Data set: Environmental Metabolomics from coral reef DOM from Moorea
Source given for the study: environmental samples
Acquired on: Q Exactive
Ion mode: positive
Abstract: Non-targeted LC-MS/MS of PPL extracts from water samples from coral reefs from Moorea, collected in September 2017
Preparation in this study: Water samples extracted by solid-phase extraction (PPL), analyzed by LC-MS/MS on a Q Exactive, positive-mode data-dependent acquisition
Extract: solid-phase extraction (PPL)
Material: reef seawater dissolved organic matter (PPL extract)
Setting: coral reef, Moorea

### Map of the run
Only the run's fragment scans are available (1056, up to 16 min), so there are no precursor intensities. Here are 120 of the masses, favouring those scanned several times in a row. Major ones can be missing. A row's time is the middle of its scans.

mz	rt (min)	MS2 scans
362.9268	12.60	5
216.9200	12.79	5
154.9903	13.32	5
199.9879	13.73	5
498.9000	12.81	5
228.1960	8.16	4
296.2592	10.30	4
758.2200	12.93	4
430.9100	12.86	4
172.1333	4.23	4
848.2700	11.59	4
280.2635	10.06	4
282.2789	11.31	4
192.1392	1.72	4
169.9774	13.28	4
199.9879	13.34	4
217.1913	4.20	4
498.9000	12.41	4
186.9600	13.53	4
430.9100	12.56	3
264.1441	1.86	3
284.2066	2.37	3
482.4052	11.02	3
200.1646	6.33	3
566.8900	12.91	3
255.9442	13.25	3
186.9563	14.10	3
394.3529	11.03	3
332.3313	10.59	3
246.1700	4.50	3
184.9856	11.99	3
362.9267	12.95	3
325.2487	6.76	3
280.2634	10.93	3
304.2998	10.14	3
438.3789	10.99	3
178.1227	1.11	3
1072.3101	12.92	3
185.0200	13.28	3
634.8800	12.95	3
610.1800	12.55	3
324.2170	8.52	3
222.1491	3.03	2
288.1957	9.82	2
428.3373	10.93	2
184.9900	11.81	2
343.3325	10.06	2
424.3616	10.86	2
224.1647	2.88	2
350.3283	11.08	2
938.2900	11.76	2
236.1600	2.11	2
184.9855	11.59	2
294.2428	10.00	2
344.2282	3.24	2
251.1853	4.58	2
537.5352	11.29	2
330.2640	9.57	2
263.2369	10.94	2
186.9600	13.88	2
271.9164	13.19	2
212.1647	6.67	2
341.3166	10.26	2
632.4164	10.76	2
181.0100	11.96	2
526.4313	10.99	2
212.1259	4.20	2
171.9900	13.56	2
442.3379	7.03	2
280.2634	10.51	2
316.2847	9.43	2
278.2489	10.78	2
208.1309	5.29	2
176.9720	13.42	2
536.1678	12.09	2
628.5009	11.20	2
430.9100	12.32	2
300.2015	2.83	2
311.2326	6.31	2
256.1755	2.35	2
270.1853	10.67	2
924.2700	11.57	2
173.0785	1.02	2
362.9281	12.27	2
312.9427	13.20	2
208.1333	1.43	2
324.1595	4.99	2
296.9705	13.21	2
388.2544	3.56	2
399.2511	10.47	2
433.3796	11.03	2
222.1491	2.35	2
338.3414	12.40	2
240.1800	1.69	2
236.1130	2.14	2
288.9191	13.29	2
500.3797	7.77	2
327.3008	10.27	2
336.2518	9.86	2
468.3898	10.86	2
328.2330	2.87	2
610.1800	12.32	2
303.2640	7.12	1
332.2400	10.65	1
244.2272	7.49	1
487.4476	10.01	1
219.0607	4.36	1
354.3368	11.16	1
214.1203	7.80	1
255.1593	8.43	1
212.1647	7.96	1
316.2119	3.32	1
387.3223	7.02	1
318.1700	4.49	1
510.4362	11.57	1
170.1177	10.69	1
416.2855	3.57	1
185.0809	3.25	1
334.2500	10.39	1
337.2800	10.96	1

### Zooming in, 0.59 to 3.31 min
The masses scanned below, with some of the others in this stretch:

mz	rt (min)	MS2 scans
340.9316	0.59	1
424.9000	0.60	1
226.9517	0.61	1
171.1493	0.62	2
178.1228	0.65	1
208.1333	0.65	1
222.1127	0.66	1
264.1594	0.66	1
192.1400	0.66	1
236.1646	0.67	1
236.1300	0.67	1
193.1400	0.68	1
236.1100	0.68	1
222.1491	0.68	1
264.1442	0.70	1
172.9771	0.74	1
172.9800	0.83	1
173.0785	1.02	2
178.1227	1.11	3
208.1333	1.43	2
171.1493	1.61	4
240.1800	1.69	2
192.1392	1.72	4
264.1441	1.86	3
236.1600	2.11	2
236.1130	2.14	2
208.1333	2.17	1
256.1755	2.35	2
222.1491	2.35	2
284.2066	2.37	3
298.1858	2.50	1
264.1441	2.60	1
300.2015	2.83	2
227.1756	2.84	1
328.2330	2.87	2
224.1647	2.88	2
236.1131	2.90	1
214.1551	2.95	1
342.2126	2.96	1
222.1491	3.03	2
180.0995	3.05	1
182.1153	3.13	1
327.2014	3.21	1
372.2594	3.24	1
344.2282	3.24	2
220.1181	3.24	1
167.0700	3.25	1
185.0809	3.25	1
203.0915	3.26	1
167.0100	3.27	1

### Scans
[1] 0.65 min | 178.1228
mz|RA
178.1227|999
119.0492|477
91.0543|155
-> Composition C11H16NO+; not identified further. Confidence 1.00.
Peak assignments:
- 178.1227 C11H16NO+ (precursor)
- 119.0492 C8H7O+
- 91.0543 C7H7+
Candidates for C11H16NO [M]+, with the chance of each:
- 0.15 trimethyl(phenacyl)azanium, C[N+](C)(C)CC(=O)c1ccccc1
- 0.05 (2-formylphenyl)methyl-trimethylazanium, C[N+](C)(C)Cc1ccccc1C=O
- 0.80 none of these

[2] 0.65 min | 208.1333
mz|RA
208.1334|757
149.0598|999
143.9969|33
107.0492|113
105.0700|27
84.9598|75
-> Composition C12H18NO2+; not identified further. Confidence 1.00.
Peak assignments:
- 208.1334 C12H18NO2+ (precursor)
- 149.0598 C9H9O2+
- 107.0492 C7H7O+

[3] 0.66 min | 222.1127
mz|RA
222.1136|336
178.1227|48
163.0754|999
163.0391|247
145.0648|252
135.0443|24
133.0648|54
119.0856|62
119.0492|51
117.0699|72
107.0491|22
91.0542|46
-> Composition C12H16NO3+; not identified further. Confidence 0.98.
Peak assignments:
- 222.1136 C12H16NO3+ (precursor)
- 178.1227 C11H16NO+
- 163.0754 C10H11O2+
- 163.0391 C9H7O3+
- 145.0648 C10H9O+
- 133.0648 C9H9O+
- 119.0856 C9H11+
- 119.0492 C8H7O+
- 117.0699 C9H9+
- 91.0542 C7H7+

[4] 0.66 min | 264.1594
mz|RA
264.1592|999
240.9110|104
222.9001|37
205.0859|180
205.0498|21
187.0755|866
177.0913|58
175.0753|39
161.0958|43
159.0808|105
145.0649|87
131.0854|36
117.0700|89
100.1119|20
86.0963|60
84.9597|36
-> Composition C15H22NO3+; not identified further. Confidence 0.97.
Peak assignments:
- 264.1592 C15H22NO3+ (precursor)
- 205.0859 C12H13O3+
- 187.0755 C12H11O2+
- 177.0913 C11H13O2+
- 175.0753 C11H11O2+
- 161.0958 C11H13O+
- 159.0808 C11H11O+
- 145.0649 C10H9O+
- 131.0854 C10H11+
- 117.0700 C9H9+
- 86.0963 C5H12N+

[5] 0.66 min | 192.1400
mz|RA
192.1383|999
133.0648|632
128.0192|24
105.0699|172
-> Composition C12H18NO+; not identified further. Confidence 0.90.
Peak assignments:
- 192.1383 C12H18NO+ (precursor)
- 133.0648 C9H9O+
- 105.0699 C8H9+

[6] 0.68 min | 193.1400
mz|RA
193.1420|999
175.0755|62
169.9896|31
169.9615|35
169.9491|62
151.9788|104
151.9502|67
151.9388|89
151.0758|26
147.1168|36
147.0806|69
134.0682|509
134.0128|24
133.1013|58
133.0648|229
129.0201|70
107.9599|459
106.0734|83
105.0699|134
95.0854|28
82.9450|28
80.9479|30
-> No confident formula. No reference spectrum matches.

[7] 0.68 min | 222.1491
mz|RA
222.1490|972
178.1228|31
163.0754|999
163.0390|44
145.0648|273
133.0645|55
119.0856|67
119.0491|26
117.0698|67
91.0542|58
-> Composition C13H20NO2+; not identified further. Confidence 1.00.
Peak assignments:
- 222.1490 C13H20NO2+ (precursor)
- 163.0754 C10H11O2+
- 145.0648 C10H9O+
- 133.0645 C9H9O+
- 119.0856 C9H11+
- 117.0698 C9H9+
- 91.0542 C7H7+

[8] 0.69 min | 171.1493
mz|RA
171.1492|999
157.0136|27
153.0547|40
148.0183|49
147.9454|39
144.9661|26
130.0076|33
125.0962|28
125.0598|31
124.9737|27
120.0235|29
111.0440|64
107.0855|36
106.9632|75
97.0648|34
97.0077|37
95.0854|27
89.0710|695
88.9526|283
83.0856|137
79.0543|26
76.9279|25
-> C9H19N2O+; most likely C9H18N2O as [M+H]+. No structure assigned. Confidence 0.95.
Peak assignments:
- 171.1492 C9H19N2O+ (precursor)
- 107.0855 C8H11+
- 97.0648 C6H9O+
- 89.0710 C3H9N2O+
- 83.0856 C6H11+

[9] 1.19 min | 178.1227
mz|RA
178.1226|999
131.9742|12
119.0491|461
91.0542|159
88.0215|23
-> Composition C11H16NO+; not identified further. Confidence 1.00.
Peak assignments:
- 178.1226 C11H16NO+ (precursor)
- 119.0491 C8H7O+
- 91.0542 C7H7+
Candidates for C11H16NO [M]+, with the chance of each:
- 0.15 trimethyl(phenacyl)azanium, C[N+](C)(C)CC(=O)c1ccccc1
- 0.05 (2-formylphenyl)methyl-trimethylazanium, C[N+](C)(C)Cc1ccccc1C=O
- 0.80 none of these

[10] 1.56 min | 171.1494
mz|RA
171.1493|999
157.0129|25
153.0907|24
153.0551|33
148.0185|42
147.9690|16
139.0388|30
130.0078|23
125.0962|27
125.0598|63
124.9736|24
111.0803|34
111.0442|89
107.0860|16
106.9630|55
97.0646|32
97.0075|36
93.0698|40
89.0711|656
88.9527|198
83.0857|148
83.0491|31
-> C9H19N2O+; most likely C9H18N2O as [M+H]+. No structure assigned. Confidence 0.96.
Peak assignments:
- 171.1493 C9H19N2O+ (precursor)
- 125.0962 C8H13O+
- 111.0803 C7H11O+
- 97.0646 C6H9O+
- 93.0698 C7H9+
- 89.0711 C3H9N2O+
- 83.0857 C6H11+
- 83.0491 C5H7O+

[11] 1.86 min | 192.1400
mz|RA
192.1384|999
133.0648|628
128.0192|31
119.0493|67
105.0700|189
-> Composition C12H18NO+; not identified further. Confidence 0.90.
Peak assignments:
- 192.1384 C12H18NO+ (precursor)
- 133.0648 C9H9O+
- 119.0493 C8H7O+
- 105.0700 C8H9+

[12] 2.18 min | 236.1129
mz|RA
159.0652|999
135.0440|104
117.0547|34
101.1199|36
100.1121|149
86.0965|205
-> Composition C9H18NO6+; not identified further. Confidence 1.00.
Peak assignments:
- 159.0652 C7H11O4+
- 135.0440 C8H7O2+

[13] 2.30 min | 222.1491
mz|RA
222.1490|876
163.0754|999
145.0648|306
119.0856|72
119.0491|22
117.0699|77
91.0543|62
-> Composition C13H20NO2+; not identified further. Confidence 1.00.
Peak assignments:
- 222.1490 C13H20NO2+ (precursor)
- 163.0754 C10H11O2+
- 145.0648 C10H9O+
- 119.0856 C9H11+
- 117.0699 C9H9+
- 91.0543 C7H7+

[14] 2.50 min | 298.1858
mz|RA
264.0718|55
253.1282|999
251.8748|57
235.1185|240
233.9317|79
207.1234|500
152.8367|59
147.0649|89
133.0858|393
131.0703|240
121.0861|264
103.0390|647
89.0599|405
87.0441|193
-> C12H28NO7+; most likely C12H24O7 as [M+NH4]+. No structure assigned. Confidence 0.97. Likely class: Carboxylic acids and derivatives.
Peak assignments:
- 253.1282 C10H21O7+
- 235.1185 C10H19O6+
- 207.1234 C9H19O5+
- 147.0649 C6H11O4+
- 133.0858 C6H13O3+
- 131.0703 C6H11O3+
- 121.0861 C5H13O3+
- 103.0390 C4H7O3+
- 89.0599 C4H9O2+
- 87.0441 C4H7O2+
Candidates for C12H24O7 [M+NH4]+, with the chance of each:
- 0.48 CCOC(=O)COCCOCCOCCOCCO
- 0.52 none of these

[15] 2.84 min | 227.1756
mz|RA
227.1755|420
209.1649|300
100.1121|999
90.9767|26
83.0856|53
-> Composition C12H23N2O2+; not identified further. Confidence 1.00.
Peak assignments:
- 227.1755 C12H23N2O2+ (precursor)
- 209.1649 C12H21N2O+
- 100.1121 C6H14N+
- 83.0856 C6H11+

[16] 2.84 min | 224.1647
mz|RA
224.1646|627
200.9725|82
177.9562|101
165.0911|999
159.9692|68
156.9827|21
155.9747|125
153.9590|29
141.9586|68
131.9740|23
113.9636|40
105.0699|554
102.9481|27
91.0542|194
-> Composition C13H22NO2+; not identified further. Confidence 1.00.
Peak assignments:
- 224.1646 C13H22NO2+ (precursor)
- 165.0911 C10H13O2+
- 105.0699 C8H9+
- 91.0542 C7H7+

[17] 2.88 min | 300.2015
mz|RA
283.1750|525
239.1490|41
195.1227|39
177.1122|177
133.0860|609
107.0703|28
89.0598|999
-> C12H26O7, seen as [M+NH4]+; assigned to Hexaethylene glycol, OCCOCCOCCOCCOCCOCCO. Confidence 0.95. Likely class: Organooxygen compounds.
Peak assignments:
- 283.1750 C12H27O7+
- 239.1490 C10H23O6+
- 133.0860 C6H13O3+
- 89.0598 C4H9O2+
Candidates for C12H26O7 [M+NH4]+, with the chance of each:
- 0.95 Hexaethylene glycol, OCCOCCOCCOCCOCCOCCO
- 0.05 none of these

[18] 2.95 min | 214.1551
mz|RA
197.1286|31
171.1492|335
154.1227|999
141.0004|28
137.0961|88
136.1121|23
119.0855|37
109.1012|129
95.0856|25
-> C10H20N3O2+; most likely C10H19N3O2 as [M+H]+. No structure assigned. Confidence 0.89.
Peak assignments:
- 171.1492 C9H19N2O+
- 154.1227 C9H16NO+
- 137.0961 C9H13O+
- 109.1012 C8H13+
Candidates for C10H19N3O2 [M+H]+, with the chance of each:
- 0.10 6-[(4S,5R)-5-methyl-2-oxoimidazolidin-4-yl]hexanamide, CC1NC(=O)NC1CCCCCC(N)=O
- 0.90 none of these

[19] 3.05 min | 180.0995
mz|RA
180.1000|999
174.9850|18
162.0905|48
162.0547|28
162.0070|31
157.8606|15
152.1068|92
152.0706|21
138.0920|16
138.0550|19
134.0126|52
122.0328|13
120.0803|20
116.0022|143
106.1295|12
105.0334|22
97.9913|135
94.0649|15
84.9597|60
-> Low-mass fragments fit 138.0920 C8H12NO+, 120.0803 C8H10N+. No confident formula. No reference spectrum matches.

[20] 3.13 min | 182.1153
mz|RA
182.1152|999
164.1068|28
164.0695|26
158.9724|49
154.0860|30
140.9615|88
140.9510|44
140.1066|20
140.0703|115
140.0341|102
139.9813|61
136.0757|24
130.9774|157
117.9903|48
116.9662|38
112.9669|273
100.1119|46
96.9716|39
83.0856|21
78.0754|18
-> Composition C8H17NNaO2+; not identified further. This ion alone may not settle the call.

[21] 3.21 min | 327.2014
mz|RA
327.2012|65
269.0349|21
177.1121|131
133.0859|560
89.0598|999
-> Composition C14H31O8+; not identified further. Confidence 1.00. Likely class: Organooxygen compounds.
Peak assignments:
- 327.2012 C14H31O8+ (precursor)
- 177.1121 C8H17O4+
- 133.0859 C6H13O3+
- 89.0598 C4H9O2+

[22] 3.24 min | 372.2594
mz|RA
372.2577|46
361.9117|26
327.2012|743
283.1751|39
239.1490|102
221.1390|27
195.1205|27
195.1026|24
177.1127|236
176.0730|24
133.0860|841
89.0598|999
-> C16H38NO8+; most likely C16H34O8 as [M+NH4]+. No structure assigned. Confidence 0.95. Likely class: Organooxygen compounds.
Peak assignments:
- 372.2577 C16H38NO8+ (precursor)
- 327.2012 C14H31O8+
- 239.1490 C10H23O6+
- 177.1127 C8H17O4+
- 133.0860 C6H13O3+
- 89.0598 C4H9O2+
Candidates for C16H34O8 [M+NH4]+, with the chance of each:
- 0.20 CCOCCOCCOCCOCCOCCOCCOCCO
- 0.80 none of these

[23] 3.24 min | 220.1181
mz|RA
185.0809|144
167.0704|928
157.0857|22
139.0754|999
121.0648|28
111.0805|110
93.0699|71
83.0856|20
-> Composition C9H18NO5+; not identified further. Confidence 1.00.
Peak assignments:
- 185.0809 C9H13O4+
- 167.0704 C9H11O3+
- 139.0754 C8H11O2+
- 111.0805 C7H11O+
- 93.0699 C7H9+

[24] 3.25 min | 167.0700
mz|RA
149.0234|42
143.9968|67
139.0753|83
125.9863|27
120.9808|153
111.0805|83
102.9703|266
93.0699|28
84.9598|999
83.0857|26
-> Best ion formula, uncertain: C9H11O3+. Possibly formed in the source. Much of the strong signal is not assigned to this ion.

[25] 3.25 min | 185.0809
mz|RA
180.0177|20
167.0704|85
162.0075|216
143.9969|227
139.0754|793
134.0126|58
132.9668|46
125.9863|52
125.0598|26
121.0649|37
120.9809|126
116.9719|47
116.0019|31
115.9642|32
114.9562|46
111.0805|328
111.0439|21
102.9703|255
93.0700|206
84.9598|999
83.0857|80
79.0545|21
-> Best ion formula, uncertain: C9H13O4+. Much of the strong signal is not assigned to this ion.

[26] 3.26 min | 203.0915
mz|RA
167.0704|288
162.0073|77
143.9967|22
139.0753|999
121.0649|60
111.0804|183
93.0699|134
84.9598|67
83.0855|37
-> C9H15O5+; most likely C9H14O5 as [M+H]+. No structure assigned. Confidence 0.89.
Peak assignments:
- 167.0704 C9H11O3+
- 139.0753 C8H11O2+
- 121.0649 C8H9O+
- 111.0804 C7H11O+
- 93.0699 C7H9+

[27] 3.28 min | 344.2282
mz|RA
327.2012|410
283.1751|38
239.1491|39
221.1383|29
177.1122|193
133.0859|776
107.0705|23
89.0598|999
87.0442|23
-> C14H30O8, seen as [M+NH4]+; assigned to heptaethylene glycol, OCCOCCOCCOCCOCCOCCOCCO. Confidence 0.96. Likely class: Organooxygen compounds.
Peak assignments:
- 327.2012 C14H31O8+
- 177.1122 C8H17O4+
- 133.0859 C6H13O3+
- 89.0598 C4H9O2+
Candidates for C14H30O8 [M+NH4]+, with the chance of each:
- 0.96 heptaethylene glycol, OCCOCCOCCOCCOCCOCCOCCO
- 0.04 none of these

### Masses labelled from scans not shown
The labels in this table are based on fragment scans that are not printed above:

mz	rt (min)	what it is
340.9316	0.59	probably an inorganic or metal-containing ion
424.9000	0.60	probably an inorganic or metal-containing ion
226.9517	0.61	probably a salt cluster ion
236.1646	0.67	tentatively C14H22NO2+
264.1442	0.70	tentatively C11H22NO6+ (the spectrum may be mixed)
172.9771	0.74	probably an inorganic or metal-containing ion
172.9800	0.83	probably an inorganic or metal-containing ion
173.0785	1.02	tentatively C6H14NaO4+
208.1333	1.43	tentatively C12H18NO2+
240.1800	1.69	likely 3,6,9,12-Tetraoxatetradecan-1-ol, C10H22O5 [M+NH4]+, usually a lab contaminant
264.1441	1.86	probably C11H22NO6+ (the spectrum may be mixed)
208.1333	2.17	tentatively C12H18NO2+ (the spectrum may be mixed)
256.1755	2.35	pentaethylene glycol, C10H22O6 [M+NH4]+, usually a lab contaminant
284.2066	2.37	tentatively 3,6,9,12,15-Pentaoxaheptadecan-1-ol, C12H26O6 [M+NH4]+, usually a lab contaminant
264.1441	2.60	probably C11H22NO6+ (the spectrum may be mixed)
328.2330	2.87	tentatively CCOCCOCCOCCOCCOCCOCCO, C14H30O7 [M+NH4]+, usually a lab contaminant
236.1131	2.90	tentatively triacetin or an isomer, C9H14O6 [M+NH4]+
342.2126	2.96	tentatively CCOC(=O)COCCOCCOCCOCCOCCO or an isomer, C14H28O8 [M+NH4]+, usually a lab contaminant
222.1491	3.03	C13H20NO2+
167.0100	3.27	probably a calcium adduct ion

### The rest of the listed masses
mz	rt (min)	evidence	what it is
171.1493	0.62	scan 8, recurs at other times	probably C9H18N2O [M+H]+ (perhaps background, or a peak's tail)
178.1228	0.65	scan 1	C11H16NO+
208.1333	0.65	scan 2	C12H18NO2+
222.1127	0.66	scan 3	C12H16NO3+
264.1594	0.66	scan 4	C15H22NO3+
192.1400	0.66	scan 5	C12H18NO+
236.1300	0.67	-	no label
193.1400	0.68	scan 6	no label
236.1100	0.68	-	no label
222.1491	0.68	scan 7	C13H20NO2+
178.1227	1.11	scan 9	C11H16NO+
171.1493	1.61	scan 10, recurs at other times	probably C9H18N2O [M+H]+ (perhaps background, or a peak's tail)
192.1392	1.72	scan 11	C12H18NO+
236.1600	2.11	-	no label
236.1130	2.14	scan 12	C9H18NO6+
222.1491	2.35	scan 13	C13H20NO2+
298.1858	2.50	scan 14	probably C12H24O7 [M+NH4]+
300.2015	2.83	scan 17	Hexaethylene glycol, C12H26O7 [M+NH4]+, usually a lab contaminant
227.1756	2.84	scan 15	C12H23N2O2+
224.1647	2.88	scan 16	C13H22NO2+
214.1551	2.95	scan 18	probably C10H19N3O2 [M+H]+
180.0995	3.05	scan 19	no label
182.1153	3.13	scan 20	probably C8H17NNaO2+
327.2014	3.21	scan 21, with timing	probably [M+H]+ of the molecule that gives 344.2282 (heptaethylene glycol), usually a lab contaminant
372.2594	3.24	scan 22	probably C16H34O8 [M+NH4]+, in a PEG-type series, so probably a contaminant
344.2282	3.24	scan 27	heptaethylene glycol, C14H30O8 [M+NH4]+, usually a lab contaminant
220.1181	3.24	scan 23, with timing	probably [M+NH4]+ of the molecule that gives 203.0915 (C9H14O5)
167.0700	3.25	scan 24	tentatively C9H11O3+ (the spectrum may be mixed)
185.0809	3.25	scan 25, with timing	probably [M+H-H2O]+ of the molecule that gives 203.0915 (C9H14O5)
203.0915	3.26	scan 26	probably C9H14O5 [M+H]+

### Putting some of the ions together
- At 3.24 min, 2 masses probably come from one molecule, heptaethylene glycol (C14H30O8), usually a lab contaminant: 344.2282 [M+NH4]+ and 327.2014 [M+H]+.
- At 3.26 min, 3 masses probably come from one molecule, C9H14O5: 203.0915 [M+H]+, 220.1181 [M+NH4]+ and 185.0809 [M+H-H2O]+.